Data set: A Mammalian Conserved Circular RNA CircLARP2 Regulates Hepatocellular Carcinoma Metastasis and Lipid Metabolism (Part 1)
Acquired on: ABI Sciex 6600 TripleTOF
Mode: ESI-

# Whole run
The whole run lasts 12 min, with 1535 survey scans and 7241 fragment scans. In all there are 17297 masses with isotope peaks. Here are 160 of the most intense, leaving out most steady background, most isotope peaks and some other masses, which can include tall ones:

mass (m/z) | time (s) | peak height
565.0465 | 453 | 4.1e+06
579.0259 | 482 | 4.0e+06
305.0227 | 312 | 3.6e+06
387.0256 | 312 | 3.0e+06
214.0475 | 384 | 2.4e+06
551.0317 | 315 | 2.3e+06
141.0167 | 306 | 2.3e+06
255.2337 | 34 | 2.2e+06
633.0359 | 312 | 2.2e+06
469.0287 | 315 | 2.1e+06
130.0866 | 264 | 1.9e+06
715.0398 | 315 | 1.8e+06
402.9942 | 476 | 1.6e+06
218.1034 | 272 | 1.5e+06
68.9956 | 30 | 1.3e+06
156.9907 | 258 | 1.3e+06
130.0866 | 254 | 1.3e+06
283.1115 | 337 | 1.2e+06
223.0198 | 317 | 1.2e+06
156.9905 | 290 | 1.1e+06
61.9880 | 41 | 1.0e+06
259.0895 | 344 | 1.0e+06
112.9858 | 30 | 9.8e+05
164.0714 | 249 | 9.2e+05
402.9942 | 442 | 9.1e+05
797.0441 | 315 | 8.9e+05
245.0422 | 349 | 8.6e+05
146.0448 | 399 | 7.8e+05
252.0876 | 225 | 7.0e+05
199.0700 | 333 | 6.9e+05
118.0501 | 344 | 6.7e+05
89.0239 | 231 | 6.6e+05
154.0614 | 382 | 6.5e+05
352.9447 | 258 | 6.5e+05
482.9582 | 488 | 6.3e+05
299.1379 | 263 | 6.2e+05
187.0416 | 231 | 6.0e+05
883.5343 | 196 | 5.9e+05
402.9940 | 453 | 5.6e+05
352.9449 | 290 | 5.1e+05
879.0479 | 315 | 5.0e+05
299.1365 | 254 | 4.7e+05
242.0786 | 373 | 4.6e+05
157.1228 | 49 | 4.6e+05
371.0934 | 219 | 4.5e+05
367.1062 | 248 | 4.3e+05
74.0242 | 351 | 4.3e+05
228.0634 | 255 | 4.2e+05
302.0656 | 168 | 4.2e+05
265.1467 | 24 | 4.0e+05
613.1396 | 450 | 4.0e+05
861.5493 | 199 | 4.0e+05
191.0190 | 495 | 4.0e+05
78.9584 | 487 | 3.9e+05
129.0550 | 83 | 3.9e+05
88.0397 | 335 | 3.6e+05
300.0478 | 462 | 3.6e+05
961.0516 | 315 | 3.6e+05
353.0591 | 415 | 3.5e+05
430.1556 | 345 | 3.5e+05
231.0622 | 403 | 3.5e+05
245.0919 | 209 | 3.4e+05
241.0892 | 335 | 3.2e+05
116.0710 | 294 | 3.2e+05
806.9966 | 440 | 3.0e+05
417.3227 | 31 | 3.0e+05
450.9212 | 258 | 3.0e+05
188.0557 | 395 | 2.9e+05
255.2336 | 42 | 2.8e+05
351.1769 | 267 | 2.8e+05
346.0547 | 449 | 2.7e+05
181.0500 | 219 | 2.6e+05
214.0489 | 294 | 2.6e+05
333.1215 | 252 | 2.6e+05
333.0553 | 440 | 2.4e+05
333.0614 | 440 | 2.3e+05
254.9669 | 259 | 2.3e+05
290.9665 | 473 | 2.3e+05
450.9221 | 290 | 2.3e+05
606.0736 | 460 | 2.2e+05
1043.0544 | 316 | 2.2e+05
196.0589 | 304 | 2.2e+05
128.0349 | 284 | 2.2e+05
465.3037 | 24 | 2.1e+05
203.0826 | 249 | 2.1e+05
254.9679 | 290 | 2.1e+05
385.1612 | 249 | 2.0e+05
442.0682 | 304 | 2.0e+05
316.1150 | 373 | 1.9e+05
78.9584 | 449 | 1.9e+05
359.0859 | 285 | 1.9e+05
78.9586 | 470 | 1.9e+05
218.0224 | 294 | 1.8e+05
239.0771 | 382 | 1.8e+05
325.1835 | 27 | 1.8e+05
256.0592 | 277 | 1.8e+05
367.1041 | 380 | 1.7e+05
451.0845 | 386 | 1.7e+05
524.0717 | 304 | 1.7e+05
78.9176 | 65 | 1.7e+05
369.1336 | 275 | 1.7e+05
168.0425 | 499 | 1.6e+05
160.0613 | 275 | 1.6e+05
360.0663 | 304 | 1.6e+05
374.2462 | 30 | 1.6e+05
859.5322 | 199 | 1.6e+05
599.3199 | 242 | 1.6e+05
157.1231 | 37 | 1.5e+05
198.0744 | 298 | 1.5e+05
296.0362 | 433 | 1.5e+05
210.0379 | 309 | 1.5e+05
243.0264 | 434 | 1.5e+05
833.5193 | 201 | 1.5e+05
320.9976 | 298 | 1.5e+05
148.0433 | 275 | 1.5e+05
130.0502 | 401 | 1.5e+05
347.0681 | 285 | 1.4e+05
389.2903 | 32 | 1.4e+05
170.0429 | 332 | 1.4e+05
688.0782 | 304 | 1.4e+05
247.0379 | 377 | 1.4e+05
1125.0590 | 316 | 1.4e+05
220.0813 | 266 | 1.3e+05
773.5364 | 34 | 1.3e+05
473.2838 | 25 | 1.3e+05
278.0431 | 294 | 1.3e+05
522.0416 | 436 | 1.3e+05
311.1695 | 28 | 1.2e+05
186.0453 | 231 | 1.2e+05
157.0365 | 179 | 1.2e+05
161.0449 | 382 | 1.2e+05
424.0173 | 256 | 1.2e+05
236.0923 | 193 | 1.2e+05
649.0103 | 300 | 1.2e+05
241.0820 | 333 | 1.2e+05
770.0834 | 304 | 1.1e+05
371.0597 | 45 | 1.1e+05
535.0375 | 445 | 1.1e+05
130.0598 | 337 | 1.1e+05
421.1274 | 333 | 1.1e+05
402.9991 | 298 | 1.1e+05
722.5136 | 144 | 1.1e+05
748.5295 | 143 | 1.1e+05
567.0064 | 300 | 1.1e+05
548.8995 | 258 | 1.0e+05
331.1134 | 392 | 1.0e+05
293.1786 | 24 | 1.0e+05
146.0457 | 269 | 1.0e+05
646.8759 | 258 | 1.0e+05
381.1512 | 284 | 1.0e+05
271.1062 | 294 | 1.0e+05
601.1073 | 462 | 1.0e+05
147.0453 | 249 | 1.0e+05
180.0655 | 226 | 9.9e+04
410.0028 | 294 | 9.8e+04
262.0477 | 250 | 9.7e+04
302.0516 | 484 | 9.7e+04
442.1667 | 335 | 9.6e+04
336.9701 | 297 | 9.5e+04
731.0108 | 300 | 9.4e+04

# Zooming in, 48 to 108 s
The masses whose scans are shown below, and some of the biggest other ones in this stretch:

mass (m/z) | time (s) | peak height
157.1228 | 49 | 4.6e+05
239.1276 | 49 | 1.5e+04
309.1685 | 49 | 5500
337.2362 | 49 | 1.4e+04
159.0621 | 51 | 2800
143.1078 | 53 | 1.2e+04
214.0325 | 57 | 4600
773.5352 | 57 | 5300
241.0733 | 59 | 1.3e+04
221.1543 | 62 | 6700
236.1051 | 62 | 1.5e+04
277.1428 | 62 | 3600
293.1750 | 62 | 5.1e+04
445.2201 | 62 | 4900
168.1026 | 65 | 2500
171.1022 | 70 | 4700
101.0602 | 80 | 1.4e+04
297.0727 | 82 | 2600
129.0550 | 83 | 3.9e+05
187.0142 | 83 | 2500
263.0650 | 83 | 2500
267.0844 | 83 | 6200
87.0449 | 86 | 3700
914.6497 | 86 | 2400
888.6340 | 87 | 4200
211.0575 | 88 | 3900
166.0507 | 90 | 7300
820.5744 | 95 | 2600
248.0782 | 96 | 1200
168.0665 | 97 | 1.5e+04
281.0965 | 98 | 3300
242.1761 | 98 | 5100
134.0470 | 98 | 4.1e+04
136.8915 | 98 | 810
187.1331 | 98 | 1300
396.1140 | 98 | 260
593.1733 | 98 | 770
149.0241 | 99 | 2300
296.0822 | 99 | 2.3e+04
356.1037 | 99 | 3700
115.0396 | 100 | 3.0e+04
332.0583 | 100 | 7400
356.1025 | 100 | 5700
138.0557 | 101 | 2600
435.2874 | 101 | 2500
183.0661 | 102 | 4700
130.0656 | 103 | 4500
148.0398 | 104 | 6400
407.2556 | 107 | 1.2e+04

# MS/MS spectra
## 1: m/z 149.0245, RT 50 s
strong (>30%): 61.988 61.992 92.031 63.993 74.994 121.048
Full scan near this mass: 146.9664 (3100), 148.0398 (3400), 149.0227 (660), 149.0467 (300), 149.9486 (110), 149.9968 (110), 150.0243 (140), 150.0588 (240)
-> Ion formula probably C8H5O3-. Much of the strong signal is not assigned to this ion.

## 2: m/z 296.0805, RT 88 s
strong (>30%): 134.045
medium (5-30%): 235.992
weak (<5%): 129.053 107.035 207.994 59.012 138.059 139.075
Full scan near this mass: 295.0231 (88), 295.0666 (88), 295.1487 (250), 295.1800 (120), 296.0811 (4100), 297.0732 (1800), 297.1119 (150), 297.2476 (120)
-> [M-H]- of C11H15N5O3S; best candidate, uncertain: 5'-methylthioadenosine, CSCC1OC(n2cnc3c(N)ncnc32)C(O)C1O.
Ranked candidates for C11H15N5O3S [M-H]-:
0.51 5'-methylthioadenosine, CSCC1OC(n2cnc3c(N)ncnc32)C(O)C1O
0.49 none of these

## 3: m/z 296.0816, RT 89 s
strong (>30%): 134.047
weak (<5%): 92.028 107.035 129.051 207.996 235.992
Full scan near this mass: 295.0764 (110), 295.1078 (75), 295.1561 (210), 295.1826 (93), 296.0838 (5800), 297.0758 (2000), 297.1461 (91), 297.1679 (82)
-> [M-H]- of C11H15N5O3S; best candidate, uncertain: 5'-methylthioadenosine, CSCC1OC(n2cnc3c(N)ncnc32)C(O)C1O.
Ranked candidates for C11H15N5O3S [M-H]-:
0.52 5'-methylthioadenosine, CSCC1OC(n2cnc3c(N)ncnc32)C(O)C1O
0.48 none of these
Annotated peaks:
134.047 C5H4N5-

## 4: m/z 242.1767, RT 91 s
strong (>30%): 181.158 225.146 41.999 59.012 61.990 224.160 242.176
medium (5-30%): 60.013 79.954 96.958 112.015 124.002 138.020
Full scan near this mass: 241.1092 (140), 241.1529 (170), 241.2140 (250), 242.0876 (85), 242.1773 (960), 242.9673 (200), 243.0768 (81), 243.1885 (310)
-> The ion is C13H24NO3-. A better scan would help confirm this. Much of the strong signal is not assigned to this ion.

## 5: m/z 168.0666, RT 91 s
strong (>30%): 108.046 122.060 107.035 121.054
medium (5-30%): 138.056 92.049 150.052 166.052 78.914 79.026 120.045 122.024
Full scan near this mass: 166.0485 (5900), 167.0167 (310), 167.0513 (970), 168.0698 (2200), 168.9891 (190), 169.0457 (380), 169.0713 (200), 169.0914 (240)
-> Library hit: pyridoxine; C8H11NO3; [M-H]-; Cc1ncc(CO)c(CO)c1O.
Annotated peaks:
92.049 C6H6N-
108.046 C6H6NO-
120.045 C7H6NO-
138.056 C7H8NO2-

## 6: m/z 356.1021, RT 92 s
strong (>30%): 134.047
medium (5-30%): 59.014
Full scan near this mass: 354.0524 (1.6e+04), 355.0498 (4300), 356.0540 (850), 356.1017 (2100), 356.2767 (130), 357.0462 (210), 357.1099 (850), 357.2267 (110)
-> Comes out with scan 2, and together they fit one molecule, C11H15N5O3S, as [M-H]- there and [M+CH3COO]- here. Likely 5'-methylthioadenosine, CSCC1OC(n2cnc3c(N)ncnc32)C(O)C1O (C11H15N5O3S, [M+CH3COO]-).
Ranked candidates for C11H15N5O3S [M+CH3COO]-:
0.81 5'-methylthioadenosine, CSCC1OC(n2cnc3c(N)ncnc32)C(O)C1O
0.19 none of these
Annotated peaks:
59.014 C2H3O2-

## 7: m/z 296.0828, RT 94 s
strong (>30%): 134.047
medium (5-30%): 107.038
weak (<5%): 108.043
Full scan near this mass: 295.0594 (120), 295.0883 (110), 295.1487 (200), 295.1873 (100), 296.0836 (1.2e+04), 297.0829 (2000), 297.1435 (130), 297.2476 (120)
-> Comes out with scan 6, and the two masses fit one molecule, C11H15N5O3S, as [M+CH3COO]- there and [M-H]- here. [M-H]- of C11H15N5O3S; best candidate, uncertain: 5'-methylthioadenosine, CSCC1OC(n2cnc3c(N)ncnc32)C(O)C1O.
Ranked candidates for C11H15N5O3S [M-H]-:
0.52 5'-methylthioadenosine, CSCC1OC(n2cnc3c(N)ncnc32)C(O)C1O
0.48 none of these
Annotated peaks:
134.047 C5H4N5-

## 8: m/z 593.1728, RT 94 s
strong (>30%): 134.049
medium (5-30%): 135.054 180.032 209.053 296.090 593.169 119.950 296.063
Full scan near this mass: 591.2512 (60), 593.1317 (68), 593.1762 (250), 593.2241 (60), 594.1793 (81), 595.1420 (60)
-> Appears at about the same time as scan 6, and together they fit one molecule, C11H15N5O3S, as [M+CH3COO]- there and [2M-H]- here. So this ion is probably C22H29N10O6S2-.

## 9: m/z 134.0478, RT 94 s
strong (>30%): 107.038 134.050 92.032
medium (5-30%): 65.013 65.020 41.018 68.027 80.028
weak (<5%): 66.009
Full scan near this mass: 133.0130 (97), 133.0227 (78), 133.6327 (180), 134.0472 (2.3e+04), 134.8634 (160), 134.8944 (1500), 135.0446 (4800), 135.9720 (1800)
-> Elutes with scan 2, which has this ion among its fragments, so it may be a piece formed before the scan. Going by this scan only: The ion is C5H4N5-. A better scan would help confirm this. Much of the strong signal is not assigned to this ion.

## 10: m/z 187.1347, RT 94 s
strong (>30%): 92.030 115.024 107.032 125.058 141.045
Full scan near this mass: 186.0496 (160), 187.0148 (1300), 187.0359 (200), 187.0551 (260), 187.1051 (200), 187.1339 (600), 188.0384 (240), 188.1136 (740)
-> Ion formula probably C10H19O3-. Much of the strong signal is not assigned to this ion. The spectrum may be mixed.

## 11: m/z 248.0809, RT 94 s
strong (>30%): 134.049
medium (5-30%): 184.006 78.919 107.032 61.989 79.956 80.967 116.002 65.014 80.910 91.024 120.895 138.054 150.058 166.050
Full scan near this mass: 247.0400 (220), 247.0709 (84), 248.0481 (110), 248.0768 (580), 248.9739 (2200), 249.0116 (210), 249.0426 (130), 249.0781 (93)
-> Ion formula probably C10H10N5O3-. A better scan would help confirm this.
Annotated peaks:
65.014 C3HN2-
166.050 C8H8NO3-

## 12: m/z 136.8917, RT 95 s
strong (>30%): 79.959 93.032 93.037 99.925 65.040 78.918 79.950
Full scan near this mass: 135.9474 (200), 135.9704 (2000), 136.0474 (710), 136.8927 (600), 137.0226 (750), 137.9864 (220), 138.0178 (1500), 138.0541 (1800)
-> Reads as inorganic or metal-containing ion. A better scan would help confirm this. The spectrum may be mixed.

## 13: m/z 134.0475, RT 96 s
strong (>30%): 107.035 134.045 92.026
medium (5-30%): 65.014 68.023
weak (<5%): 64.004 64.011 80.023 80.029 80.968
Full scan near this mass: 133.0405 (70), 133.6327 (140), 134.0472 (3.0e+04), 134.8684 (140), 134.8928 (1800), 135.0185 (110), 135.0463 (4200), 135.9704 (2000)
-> Elutes with scan 2, which has this ion among its fragments, so it may be a piece formed before the scan. From this scan alone: C5H5N5, seen as [M-H]-. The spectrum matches Adenine, Nc1ncnc2[nH]cnc12 (MSI level 2).
Annotated peaks:
65.014 C3HN2-
92.026 C4H2N3-
107.035 C4H3N4-

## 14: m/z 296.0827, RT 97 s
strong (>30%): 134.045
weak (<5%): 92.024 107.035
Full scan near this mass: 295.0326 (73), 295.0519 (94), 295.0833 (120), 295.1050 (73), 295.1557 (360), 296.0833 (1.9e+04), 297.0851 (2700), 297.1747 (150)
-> Comes out with scan 6, and the two masses fit one molecule, C11H15N5O3S, as [M+CH3COO]- there and [M-H]- here. [M-H]- of C11H15N5O3S; best candidate, uncertain: 5'-methylthioadenosine, CSCC1OC(n2cnc3c(N)ncnc32)C(O)C1O.
Ranked candidates for C11H15N5O3S [M-H]-:
0.52 5'-methylthioadenosine, CSCC1OC(n2cnc3c(N)ncnc32)C(O)C1O
0.48 none of these

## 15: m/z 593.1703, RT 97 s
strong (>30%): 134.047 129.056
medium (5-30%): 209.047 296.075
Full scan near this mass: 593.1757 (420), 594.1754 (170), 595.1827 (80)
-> Elutes with scan 6, and the two masses fit one molecule, C11H15N5O3S, as [M+CH3COO]- there and [2M-H]- here. [2M-H]- of C11H15N5O3S; a weak lead is 5'-methylthioadenosine, CSCC1OC(n2cnc3c(N)ncnc32)C(O)C1O or something close to it. Another ion of the same compound would help confirm this.
Annotated peaks:
129.056 C6H9O3-

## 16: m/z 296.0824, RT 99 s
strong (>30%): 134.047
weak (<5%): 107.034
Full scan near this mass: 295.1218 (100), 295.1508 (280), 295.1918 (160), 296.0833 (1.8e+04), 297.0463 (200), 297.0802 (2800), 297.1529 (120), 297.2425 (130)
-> Elutes with scan 6, and together they fit one molecule, C11H15N5O3S, as [M+CH3COO]- there and [M-H]- here. [M-H]- of C11H15N5O3S; best candidate, uncertain: 5'-methylthioadenosine, CSCC1OC(n2cnc3c(N)ncnc32)C(O)C1O.
Ranked candidates for C11H15N5O3S [M-H]-:
0.52 5'-methylthioadenosine, CSCC1OC(n2cnc3c(N)ncnc32)C(O)C1O
0.48 none of these
Annotated peaks:
134.047 C5H4N5-

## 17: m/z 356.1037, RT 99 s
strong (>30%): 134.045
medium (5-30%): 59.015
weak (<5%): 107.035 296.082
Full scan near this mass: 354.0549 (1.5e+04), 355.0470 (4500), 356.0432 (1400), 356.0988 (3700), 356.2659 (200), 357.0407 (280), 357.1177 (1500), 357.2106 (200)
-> Likely 5'-methylthioadenosine, CSCC1OC(n2cnc3c(N)ncnc32)C(O)C1O (C11H15N5O3S, [M+CH3COO]-).
Ranked candidates for C11H15N5O3S [M+CH3COO]-:
0.81 5'-methylthioadenosine, CSCC1OC(n2cnc3c(N)ncnc32)C(O)C1O
0.19 none of these
Annotated peaks:
59.015 C2H3O2-
134.045 C4H8NO4-

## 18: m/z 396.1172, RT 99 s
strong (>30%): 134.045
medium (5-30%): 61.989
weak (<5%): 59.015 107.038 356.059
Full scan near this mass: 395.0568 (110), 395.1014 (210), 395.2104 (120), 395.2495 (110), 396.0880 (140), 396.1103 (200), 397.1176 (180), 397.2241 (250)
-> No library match. Candidate ion formulas, none certain: C13H23N3O9P- 0.34.

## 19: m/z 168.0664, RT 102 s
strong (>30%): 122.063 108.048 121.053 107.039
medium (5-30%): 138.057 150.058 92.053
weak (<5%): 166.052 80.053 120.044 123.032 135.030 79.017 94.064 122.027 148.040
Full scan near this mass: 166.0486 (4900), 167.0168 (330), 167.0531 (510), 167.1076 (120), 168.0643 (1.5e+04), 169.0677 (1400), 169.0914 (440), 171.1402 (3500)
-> The ion is C8H10NO3-. Another ion of the same compound would help confirm this.

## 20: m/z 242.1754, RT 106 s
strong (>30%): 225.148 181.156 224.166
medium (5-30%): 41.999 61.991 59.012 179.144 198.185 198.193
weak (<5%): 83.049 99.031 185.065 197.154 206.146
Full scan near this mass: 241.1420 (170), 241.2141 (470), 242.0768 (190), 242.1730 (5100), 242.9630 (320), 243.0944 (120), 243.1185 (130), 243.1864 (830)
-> The ion is C13H24NO3-.
Annotated peaks:
41.999 CNO-
179.144 C12H19O-
198.185 C12H24NO-
224.166 C13H22NO2-
225.148 C13H21O3-

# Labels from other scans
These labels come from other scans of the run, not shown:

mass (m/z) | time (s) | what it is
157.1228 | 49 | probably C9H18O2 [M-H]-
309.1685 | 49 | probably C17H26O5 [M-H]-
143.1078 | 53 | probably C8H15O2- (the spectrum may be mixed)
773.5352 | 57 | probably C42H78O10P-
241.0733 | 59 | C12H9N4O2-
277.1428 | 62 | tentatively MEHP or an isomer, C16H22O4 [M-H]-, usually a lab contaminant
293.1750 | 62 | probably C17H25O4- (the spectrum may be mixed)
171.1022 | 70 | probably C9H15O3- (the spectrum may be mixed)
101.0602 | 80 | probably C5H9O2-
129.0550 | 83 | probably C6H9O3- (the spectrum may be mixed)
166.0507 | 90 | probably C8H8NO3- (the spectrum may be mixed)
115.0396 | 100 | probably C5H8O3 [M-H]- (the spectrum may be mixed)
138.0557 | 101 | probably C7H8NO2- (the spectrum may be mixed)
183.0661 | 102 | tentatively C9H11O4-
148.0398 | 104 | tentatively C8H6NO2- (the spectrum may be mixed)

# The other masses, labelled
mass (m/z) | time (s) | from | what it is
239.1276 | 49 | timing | probably [M-H+CH3COONa]- of the molecule that gives 157.1228 (C9H18O2)
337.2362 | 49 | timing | probably [2M+Na-2H]- of the molecule that gives 157.1228 (C9H18O2)
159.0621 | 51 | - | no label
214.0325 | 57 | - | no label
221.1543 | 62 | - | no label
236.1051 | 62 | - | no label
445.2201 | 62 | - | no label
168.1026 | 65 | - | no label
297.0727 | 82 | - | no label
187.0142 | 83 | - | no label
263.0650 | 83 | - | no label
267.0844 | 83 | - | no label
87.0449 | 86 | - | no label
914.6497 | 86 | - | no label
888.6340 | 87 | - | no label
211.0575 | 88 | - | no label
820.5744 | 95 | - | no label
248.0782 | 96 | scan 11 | tentatively C10H10N5O3-
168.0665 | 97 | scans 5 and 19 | putatively pyridoxine, C8H11NO3 [M-H]-
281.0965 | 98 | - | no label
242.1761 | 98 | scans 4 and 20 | probably C13H24NO3- (the spectrum may be mixed)
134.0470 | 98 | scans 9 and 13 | putatively Adenine, C5H5N5 [M-H]-
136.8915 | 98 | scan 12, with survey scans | probably an isotope peak of 134.8942
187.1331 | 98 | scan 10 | tentatively C10H19O3- (the spectrum may be mixed)
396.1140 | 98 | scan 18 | no label
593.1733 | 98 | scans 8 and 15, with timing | probably [2M-H]- of the molecule that gives 356.1025 (likely 5'-methylthioadenosine)
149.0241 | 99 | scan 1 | tentatively C8H5O3- (the spectrum may be mixed)
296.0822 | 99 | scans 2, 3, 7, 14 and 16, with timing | probably [M-H]- of the molecule that gives 356.1025 (likely 5'-methylthioadenosine)
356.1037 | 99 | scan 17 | likely 5'-methylthioadenosine, C11H15N5O3S [M+CH3COO]-
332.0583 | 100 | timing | probably [M+Cl]- of the molecule that gives 356.1025 (likely 5'-methylthioadenosine)
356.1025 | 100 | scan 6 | likely 5'-methylthioadenosine, C11H15N5O3S [M+CH3COO]-
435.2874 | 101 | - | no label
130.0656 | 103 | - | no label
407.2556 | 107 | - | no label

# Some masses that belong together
- At 49 s, 3 masses probably come from one molecule, C9H18O2: 157.1228 [M-H]-, 239.1276 [M-H+CH3COONa]- and 337.2362 [2M+Na-2H]-.
- At 100 s, 4 masses probably come from one molecule, likely 5'-methylthioadenosine (C11H15N5O3S): 356.1025 [M+CH3COO]-, 296.0822 [M-H]-, 332.0583 [M+Cl]- and 593.1733 [2M-H]-.